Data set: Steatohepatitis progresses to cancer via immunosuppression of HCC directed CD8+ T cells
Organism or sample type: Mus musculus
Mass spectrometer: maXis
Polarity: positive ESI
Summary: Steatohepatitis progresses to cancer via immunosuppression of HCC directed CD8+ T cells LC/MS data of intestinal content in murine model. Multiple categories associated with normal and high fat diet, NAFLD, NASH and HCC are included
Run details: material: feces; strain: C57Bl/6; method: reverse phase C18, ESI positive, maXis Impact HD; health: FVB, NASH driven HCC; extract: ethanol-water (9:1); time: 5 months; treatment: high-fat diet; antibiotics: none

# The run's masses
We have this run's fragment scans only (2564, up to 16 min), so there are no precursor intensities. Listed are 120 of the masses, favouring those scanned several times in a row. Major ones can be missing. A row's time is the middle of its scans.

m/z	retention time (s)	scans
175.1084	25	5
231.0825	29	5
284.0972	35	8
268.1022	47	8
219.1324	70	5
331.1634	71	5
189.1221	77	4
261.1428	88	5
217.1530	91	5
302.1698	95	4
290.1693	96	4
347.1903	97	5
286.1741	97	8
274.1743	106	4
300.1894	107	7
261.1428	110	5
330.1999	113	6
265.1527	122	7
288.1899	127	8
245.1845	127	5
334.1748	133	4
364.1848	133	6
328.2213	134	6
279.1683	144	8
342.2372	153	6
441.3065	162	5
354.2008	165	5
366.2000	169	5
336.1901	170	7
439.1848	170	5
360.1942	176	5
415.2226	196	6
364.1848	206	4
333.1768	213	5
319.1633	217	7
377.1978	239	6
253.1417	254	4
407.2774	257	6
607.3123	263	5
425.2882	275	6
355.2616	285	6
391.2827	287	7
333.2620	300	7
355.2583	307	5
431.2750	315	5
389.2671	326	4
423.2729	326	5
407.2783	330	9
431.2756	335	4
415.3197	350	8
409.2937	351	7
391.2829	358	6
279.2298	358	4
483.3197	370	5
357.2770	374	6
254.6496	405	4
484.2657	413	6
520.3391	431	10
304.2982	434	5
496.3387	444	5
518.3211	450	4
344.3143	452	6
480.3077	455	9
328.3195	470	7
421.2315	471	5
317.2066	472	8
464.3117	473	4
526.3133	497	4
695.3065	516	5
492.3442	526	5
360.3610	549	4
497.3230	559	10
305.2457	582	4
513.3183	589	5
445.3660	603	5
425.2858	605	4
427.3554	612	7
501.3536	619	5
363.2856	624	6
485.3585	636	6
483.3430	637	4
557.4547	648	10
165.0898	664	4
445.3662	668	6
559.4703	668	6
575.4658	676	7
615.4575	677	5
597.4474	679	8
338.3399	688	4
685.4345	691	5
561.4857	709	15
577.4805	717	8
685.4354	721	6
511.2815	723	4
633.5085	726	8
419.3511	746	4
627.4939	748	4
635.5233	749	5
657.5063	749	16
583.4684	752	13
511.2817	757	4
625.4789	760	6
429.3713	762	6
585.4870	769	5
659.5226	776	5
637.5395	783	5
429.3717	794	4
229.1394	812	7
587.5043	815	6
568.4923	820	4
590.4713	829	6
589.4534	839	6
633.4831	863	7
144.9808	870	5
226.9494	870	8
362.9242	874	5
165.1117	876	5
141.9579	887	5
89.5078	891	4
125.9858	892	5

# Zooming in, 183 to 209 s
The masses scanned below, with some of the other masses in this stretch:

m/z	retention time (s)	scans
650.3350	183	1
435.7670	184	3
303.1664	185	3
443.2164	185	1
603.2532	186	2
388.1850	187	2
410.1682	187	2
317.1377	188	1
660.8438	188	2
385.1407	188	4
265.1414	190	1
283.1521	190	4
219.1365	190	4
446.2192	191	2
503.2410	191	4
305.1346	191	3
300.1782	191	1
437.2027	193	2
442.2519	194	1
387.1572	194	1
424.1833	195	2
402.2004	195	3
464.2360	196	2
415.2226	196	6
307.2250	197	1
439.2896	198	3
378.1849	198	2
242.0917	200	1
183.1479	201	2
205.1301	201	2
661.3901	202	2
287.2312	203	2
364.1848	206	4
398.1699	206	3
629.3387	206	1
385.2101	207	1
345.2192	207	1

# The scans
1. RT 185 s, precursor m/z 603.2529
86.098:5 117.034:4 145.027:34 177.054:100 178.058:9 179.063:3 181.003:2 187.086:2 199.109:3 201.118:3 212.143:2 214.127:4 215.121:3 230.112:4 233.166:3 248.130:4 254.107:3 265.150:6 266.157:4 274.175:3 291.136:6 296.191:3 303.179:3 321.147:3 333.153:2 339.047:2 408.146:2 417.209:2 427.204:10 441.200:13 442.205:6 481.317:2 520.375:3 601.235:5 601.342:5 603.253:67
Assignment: C30H39N2O11+; most likely C30H38N2O11 as [M+H]+. No structure assigned.
Possible structures for C30H38N2O11 [M+H]+ (probability): COc1cc(C=CC(=O)NCCCCNC(=O)C=Cc2ccc(OC3OC(CO)C(O)C(O)C3O)c(OC)c2)ccc1O (in silico), p=0.16; none of these, p=0.84
Annotated peaks: 145.027 C9H5O2+; 177.054 C10H9O3+; 266.157 C11H24NO6+; 291.136 C20H19O2+; 427.204 C20H31N2O8+; 441.200 C24H29N2O6+; 603.253 precursor

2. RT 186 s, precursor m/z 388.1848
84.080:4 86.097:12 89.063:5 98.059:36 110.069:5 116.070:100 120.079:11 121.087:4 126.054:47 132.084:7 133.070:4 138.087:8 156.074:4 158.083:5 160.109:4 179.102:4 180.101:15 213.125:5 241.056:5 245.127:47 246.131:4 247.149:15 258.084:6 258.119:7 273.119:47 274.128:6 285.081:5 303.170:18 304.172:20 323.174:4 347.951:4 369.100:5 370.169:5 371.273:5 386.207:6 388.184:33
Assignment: C20H26N3O5+; most likely C20H25N3O5 as [M+H]+. No structure assigned.
Possible structures for C20H25N3O5 [M+H]+ (probability): O=CN1CCCC1C(=O)NC(Cc1ccccc1)C(=O)N1CCCC1C(=O)O (in silico), p=0.20; none of these, p=0.80
Annotated peaks: 84.080 C5H10N+; 86.097 C5H12N+; 98.059 C5H8NO+; 116.070 C5H10NO2+; 120.079 C8H10N+; 126.054 C6H8NO2+; 138.087 C3H12N3O3+; 180.101 C10H14NO2+; 245.127 C14H17N2O2+; 258.084 C13H12N3O3+; 303.170 C17H23N2O3+ loss of C3H3NO2; 388.184 precursor

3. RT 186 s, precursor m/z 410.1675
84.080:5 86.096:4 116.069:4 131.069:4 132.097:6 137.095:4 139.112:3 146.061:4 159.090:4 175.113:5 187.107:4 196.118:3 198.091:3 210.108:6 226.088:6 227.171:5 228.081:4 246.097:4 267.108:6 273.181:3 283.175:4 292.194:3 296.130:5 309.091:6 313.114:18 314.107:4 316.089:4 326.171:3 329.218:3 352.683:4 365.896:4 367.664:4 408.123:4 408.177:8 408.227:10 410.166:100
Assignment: Comes out with scan 2, and together they fit one molecule, C20H25N3O5, as [M+H]+ there and [M+Na]+ here. The ion is then C20H25N3NaO5+.
Annotated peaks: 84.080 C5H10N+; 86.096 C5H12N+; 116.069 C5H10NO2+; 131.069 C6H11O3+; 137.095 C9H13O+; 139.112 C9H15O+; 159.090 C10H11N2+; 196.118 C7H18NO5+; 198.091 C13H12NO+; 228.081 C17H10N+; 246.097 C14H13N3Na+; 267.108 C14H16N2NaO2+; 314.107 C14H17N3NaO4+ loss of C6H8O; 410.166 precursor

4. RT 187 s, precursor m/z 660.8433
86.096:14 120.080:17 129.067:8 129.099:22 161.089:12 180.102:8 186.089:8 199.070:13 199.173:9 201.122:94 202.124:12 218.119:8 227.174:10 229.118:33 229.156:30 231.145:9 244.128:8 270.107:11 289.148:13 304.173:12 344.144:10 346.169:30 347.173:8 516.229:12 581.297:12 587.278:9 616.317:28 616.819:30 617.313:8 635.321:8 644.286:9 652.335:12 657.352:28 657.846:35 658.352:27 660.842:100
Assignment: Small ions: 86.096 C5H12N+. No formula scored well. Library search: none.

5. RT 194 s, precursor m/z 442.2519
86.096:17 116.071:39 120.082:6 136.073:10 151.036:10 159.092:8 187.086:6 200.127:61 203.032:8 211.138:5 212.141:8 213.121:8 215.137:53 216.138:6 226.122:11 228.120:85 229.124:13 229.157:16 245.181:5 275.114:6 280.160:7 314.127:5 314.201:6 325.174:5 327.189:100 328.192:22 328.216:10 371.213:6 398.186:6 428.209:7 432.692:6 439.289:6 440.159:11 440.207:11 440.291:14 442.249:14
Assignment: Tentatively COC(=O)CCC(=O)NC(CC(C)C)C(=O)NC(C(=O)N1CCCC1C(=O)O)C(C)C or a related isomer (C21H35N3O7, [M+H]+). Likely class: Carboxylic acids and derivatives.
Possible structures for C21H35N3O7 [M+H]+ (probability): COC(=O)CCC(=O)NC(CC(C)C)C(=O)NC(C(=O)N1CCCC1C(=O)O)C(C)C, p=0.11; CC(C)CC(NC(=O)CCCC(=O)O)C(=O)NC(C(=O)N1CCCC1C(=O)O)C(C)C (in silico), p=0.03; none of these, p=0.86
Annotated peaks: 86.096 C5H12N+; 116.071 C5H10NO2+; 159.092 C10H11N2+; 187.086 C11H11N2O+; 200.127 C10H18NO3+; 203.032 C11H7O4+; 212.141 C15H18N+; 213.121 C10H17N2O3+; 215.137 C10H19N2O3+; 226.122 C15H16NO+; 228.120 C11H18NO4+; 229.157 C16H21O+; 325.174 C16H25N2O5+; 327.189 C16H27N2O5+; 371.213 C18H31N2O6+ loss of C3H5NO; 442.249 precursor

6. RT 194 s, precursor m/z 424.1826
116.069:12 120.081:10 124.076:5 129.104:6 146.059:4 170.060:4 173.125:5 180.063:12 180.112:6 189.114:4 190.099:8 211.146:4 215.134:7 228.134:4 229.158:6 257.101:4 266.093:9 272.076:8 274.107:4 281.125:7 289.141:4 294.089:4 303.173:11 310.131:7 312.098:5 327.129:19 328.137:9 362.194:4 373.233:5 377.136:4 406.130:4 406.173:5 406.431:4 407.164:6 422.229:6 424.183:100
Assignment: C21H27N3NaO5+; most likely C21H27N3O5 as [M+Na]+. No structure assigned. Likely class: Polypeptides. Another ion of the same compound would help confirm this.
Annotated peaks: 116.069 C5H10NO2+; 120.081 C8H10N+; 124.076 C7H10NO+; 146.059 C9H8NO+; 170.060 C11H8NO+; 180.112 C9H14N3O+; 215.134 C8H20N2NaO3+; 229.158 C16H21O+; 274.107 C15H16NO4+; 303.173 C20H24NaO+; 327.129 C16H20N2NaO4+ loss of C5H7NO; 406.173 C21H25N3NaO4+ loss of H2O; 424.183 precursor

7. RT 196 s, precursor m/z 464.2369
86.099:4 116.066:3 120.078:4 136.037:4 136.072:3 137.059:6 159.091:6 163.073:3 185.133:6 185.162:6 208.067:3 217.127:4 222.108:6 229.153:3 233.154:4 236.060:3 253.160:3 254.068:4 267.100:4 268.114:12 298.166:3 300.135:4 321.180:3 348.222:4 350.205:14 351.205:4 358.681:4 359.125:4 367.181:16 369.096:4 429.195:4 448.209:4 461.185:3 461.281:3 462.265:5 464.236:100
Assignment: Appears at about the same time as scan 5, and together they fit one molecule, C21H35N3O7, as [M+H]+ there and [M+Na]+ here. That would make the ion C21H35N3NaO7+.
Annotated peaks: 120.078 C6H11NNa+; 137.059 C8H9O2+; 159.091 C10H11N2+; 208.067 C7H11N3NaO3+; 233.154 C15H21O2+; 348.222 C17H31N3NaO3+; 464.236 precursor

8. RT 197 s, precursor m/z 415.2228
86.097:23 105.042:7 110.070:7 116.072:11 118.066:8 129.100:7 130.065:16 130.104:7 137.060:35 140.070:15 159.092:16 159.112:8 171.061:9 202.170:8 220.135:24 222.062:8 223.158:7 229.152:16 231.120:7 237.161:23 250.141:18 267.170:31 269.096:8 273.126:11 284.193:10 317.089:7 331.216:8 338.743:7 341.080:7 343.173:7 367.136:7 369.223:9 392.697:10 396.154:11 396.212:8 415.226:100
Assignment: Small ions: 130.065 C9H8N+, 86.097 C5H12N+. No formula scored well. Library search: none.

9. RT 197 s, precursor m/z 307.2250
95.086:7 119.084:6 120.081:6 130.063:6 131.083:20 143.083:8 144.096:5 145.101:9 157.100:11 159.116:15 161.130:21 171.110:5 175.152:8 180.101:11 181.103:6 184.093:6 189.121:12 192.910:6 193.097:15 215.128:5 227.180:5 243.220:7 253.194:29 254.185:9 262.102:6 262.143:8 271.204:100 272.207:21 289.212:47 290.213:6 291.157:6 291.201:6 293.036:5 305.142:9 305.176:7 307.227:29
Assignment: The ion is C19H31O3+.
Possible structures for C19H30O3 [M+H]+ (probability): CC12CC(O)C3C(CCC4CC(O)CCC43C)C1CCC2=O, p=0.10; CC12CCC(=O)OC1CCC1C2CCC2(C)C1CCC2(C)O, p=0.08; CC12CCC3C(C(=O)CC4CC(O)CCC43C)C1CCC2O, p=0.06; Oxandrolone, CC12COC(=O)CC1CCC1C2CCC2(C)C1CCC2(C)O, p=0.05; none of these, p=0.71
Annotated peaks: 95.086 C7H11+; 119.084 C9H11+; 143.083 C11H11+; 145.101 C11H13+; 157.100 C12H13+; 159.116 C12H15+; 253.194 C19H25+ loss of 3 H2O; 271.204 C19H27O+ loss of 2 H2O; 289.212 C19H29O2+ loss of H2O; 307.227 precursor

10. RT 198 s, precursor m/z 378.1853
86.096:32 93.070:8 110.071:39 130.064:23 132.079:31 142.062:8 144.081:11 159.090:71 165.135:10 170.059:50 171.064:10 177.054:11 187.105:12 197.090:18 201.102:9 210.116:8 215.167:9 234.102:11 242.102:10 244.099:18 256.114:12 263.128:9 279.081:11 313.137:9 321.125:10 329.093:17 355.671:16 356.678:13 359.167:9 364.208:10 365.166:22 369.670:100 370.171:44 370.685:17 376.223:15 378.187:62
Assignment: Small ions: 144.081 C10H10N+, 93.070 C7H9+, 86.096 C5H12N+. No formula scored well. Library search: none.

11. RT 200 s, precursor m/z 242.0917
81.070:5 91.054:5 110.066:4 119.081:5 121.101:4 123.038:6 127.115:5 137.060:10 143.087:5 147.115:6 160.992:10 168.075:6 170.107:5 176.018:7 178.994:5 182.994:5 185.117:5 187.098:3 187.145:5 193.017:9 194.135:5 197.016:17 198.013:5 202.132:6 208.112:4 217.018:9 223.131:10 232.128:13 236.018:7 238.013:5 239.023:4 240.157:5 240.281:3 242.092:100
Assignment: Small ions: 121.101 C9H13+, 91.054 C7H7+, 81.070 C6H9+. No formula scored well. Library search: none.

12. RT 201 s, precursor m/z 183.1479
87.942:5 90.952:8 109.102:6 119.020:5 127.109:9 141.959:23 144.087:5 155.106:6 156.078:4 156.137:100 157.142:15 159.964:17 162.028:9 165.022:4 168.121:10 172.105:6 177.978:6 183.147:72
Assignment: Ion formula probably C10H19N2O+. May be an in-source fragment.
Annotated peaks: 156.137 C9H18NO+ loss of HCN; 183.147 precursor

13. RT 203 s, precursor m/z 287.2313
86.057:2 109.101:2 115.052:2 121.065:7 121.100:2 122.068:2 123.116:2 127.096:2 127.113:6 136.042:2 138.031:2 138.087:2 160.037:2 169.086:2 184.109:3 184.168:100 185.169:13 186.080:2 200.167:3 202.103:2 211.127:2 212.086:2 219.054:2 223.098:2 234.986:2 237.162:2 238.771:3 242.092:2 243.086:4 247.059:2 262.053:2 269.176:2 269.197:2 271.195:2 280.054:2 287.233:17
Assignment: Candidate ion formulas, none certain: C15H31N2O3+, score 0.30. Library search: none.

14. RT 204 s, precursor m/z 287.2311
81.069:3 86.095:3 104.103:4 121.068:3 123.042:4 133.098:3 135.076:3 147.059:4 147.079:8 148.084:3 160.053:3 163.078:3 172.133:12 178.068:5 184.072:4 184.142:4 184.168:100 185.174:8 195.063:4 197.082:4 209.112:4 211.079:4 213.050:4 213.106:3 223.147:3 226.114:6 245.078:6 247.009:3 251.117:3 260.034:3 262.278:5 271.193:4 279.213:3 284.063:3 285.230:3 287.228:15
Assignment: Candidate ion formulas, none certain: C15H31N2O3+, score 0.26. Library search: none.

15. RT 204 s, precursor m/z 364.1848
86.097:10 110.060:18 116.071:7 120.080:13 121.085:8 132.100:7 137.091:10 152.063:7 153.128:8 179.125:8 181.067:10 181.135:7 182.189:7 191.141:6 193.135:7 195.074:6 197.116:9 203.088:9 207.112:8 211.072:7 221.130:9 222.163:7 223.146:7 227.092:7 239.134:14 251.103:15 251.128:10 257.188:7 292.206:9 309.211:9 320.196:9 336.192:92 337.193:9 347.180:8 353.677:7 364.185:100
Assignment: The ion is C18H26N3O5+. This scan alone may not settle the call.
Annotated peaks: 86.097 C5H12N+; 110.060 C6H8NO+; 116.071 C5H10NO2+; 120.080 C8H10N+; 121.085 C5H13O3+; 137.091 C4H13N2O3+; 153.128 C10H17O+; 191.141 C13H19O+; 195.074 C9H11N2O3+; 197.116 C11H17O3+; 207.112 C11H15N2O2+; 221.130 C17H17+; 223.146 C17H19+; 227.092 C11H15O5+; 320.196 C17H26N3O3+ loss of CO2; 336.192 C17H26N3O4+ loss of CO; 364.185 precursor

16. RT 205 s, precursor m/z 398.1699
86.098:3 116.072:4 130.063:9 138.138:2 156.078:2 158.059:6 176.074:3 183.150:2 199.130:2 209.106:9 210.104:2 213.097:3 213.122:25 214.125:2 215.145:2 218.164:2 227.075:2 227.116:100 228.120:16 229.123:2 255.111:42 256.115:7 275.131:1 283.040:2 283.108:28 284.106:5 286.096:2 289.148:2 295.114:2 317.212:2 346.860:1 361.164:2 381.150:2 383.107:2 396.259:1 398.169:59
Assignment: C21H24N3O5+; most likely C21H23N3O5 as [M+H]+. No structure assigned.
Possible structures for C21H23N3O5 [M+H]+ (probability): O=C(Cc1c[nH]c2ccccc12)C(=O)N1CCCC1C(=O)N1CCCC1C(=O)O (in silico), p=0.21; none of these, p=0.79
Annotated peaks: 130.063 C9H8N+; 158.059 C10H8NO+; 209.106 C14H13N2+; 213.122 C10H17N2O3+; 227.116 C14H15N2O+; 255.111 C15H15N2O2+; 283.108 C16H15N2O3+; 284.106 C20H14NO+; 398.169 precursor

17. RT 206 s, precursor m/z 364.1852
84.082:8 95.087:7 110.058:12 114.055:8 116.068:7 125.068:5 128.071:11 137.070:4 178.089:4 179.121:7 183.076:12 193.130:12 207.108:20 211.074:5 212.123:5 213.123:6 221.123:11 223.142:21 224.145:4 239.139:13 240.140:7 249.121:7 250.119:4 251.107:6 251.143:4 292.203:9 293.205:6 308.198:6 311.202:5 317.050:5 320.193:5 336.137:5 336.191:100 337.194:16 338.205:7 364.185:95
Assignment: The ion is C18H26N3O5+. This scan alone may not settle the call.
Annotated peaks: 84.082 C5H10N+; 110.058 C6H8NO+; 114.055 C5H8NO2+; 128.071 C6H10NO2+; 137.070 C7H9N2O+; 183.076 C8H11N2O3+; 212.123 C6H18N3O5+; 213.123 C10H17N2O3+; 223.142 C12H19N2O2+; 239.139 C12H19N2O3+; 249.121 C13H17N2O3+; 251.107 C17H15O2+; 292.203 C16H26N3O2+ loss of C2O3; 308.198 C16H26N3O3+ loss of C2O2; 320.193 C17H26N3O3+ loss of CO2; 336.191 C17H26N3O4+ loss of CO; 364.185 precursor

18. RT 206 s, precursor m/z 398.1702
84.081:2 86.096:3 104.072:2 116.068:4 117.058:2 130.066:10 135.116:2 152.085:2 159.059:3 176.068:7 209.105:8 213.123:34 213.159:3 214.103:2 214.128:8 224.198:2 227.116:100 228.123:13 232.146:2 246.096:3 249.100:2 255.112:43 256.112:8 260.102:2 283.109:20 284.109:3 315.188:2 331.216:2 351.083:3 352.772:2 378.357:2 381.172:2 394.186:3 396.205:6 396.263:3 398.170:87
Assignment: C21H24N3O5+; most likely C21H23N3O5 as [M+H]+. No structure assigned.
Possible structures for C21H23N3O5 [M+H]+ (probability): O=C(Cc1c[nH]c2ccccc12)C(=O)N1CCCC1C(=O)N1CCCC1C(=O)O (in silico), p=0.21; none of these, p=0.79
Annotated peaks: 176.068 C10H10NO2+; 209.105 C14H13N2+; 213.123 C10H17N2O3+; 227.116 C14H15N2O+; 228.123 C11H18NO4+; 255.112 C15H15N2O2+; 256.112 C19H14N+; 398.170 precursor

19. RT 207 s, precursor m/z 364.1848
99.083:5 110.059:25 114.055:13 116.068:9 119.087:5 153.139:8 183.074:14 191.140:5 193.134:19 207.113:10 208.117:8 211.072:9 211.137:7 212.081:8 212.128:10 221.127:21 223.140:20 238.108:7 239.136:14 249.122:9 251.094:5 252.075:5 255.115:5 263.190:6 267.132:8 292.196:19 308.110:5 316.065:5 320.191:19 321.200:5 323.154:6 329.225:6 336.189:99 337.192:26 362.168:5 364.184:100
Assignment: The ion is C18H26N3O5+. This scan alone may not settle the call.
Annotated peaks: 110.059 C6H8NO+; 114.055 C5H8NO2+; 183.074 C8H11N2O3+; 193.134 C11H17N2O+; 207.113 C11H15N2O2+; 208.117 C8H18NO5+; 212.128 C11H18NO3+; 221.127 C12H17N2O2+; 239.136 C12H19N2O3+; 249.122 C13H17N2O3+; 267.132 C13H19N2O4+ loss of C5H7NO; 336.189 C17H26N3O4+ loss of CO; 364.184 precursor

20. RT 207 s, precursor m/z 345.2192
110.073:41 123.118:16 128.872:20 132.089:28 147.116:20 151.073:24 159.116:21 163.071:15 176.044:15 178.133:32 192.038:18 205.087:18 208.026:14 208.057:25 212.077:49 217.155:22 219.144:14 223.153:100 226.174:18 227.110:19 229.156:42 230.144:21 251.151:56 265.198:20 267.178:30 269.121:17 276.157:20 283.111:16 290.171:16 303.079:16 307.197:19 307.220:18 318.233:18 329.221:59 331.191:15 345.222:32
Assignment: Small ions: 159.116 C12H15+, 147.116 C11H15+. No formula scored well. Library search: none.

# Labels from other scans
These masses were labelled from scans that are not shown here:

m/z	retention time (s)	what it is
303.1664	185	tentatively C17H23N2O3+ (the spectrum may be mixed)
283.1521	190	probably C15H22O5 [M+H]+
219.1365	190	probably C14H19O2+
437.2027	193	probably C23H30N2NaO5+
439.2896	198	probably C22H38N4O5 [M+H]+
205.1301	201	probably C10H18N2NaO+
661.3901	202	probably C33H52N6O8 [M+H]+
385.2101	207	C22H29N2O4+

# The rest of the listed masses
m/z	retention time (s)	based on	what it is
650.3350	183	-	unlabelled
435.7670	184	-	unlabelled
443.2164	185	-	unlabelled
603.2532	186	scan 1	probably C30H38N2O11 [M+H]+
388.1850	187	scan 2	probably C20H25N3O5 [M+H]+
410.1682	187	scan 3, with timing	probably [M+Na]+ of the molecule that gives 388.1850 (C20H25N3O5)
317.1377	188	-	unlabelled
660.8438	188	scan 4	unlabelled
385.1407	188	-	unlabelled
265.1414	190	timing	probably [M+H-H2O]+ of the molecule that gives 283.1521 (C15H22O5)
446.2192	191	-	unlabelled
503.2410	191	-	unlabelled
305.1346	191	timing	probably [M+Na]+ of the molecule that gives 283.1521 (C15H22O5)
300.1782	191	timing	probably [M+NH4]+ of the molecule that gives 283.1521 (C15H22O5)
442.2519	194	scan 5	tentatively COC(=O)CCC(=O)NC(CC(C)C)C(=O)NC(C(=O)N1CCCC1C(=O)O)C(C)C or an isomer, C21H35N3O7 [M+H]+
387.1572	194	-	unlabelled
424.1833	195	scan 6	probably C21H27N3O5 [M+Na]+
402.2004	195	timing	probably [M+H]+ of the molecule that gives 424.1833 (C21H27N3O5)
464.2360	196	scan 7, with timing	probably [M+Na]+ of the molecule that gives 442.2519 (C21H35N3O7)
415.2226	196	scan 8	unlabelled
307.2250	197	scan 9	C19H31O3+
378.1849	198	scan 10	unlabelled
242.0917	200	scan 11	unlabelled
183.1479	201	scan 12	tentatively C10H19N2O+
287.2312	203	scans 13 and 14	unlabelled
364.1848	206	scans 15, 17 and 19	probably C18H26N3O5+
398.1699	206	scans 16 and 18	probably C21H23N3O5 [M+H]+
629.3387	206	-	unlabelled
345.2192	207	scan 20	unlabelled

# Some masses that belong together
- At 187 s, 2 masses probably come from one molecule, C20H25N3O5: 388.1850 [M+H]+ and 410.1682 [M+Na]+.
- At 190 s, 4 masses probably come from one molecule, C15H22O5: 283.1521 [M+H]+, 305.1346 [M+Na]+, 300.1782 [M+NH4]+ and 265.1414 [M+H-H2O]+.
- At 194 s, 2 masses probably come from one molecule, tentatively COC(=O)CCC(=O)NC(CC(C)C)C(=O)NC(C(=O)N1CCCC1C(=O)O)C(C)C or an isomer (C21H35N3O7): 442.2519 [M+H]+ and 464.2360 [M+Na]+.
- At 195 s, 2 masses probably come from one molecule, C21H27N3O5: 424.1833 [M+Na]+ and 402.2004 [M+H]+.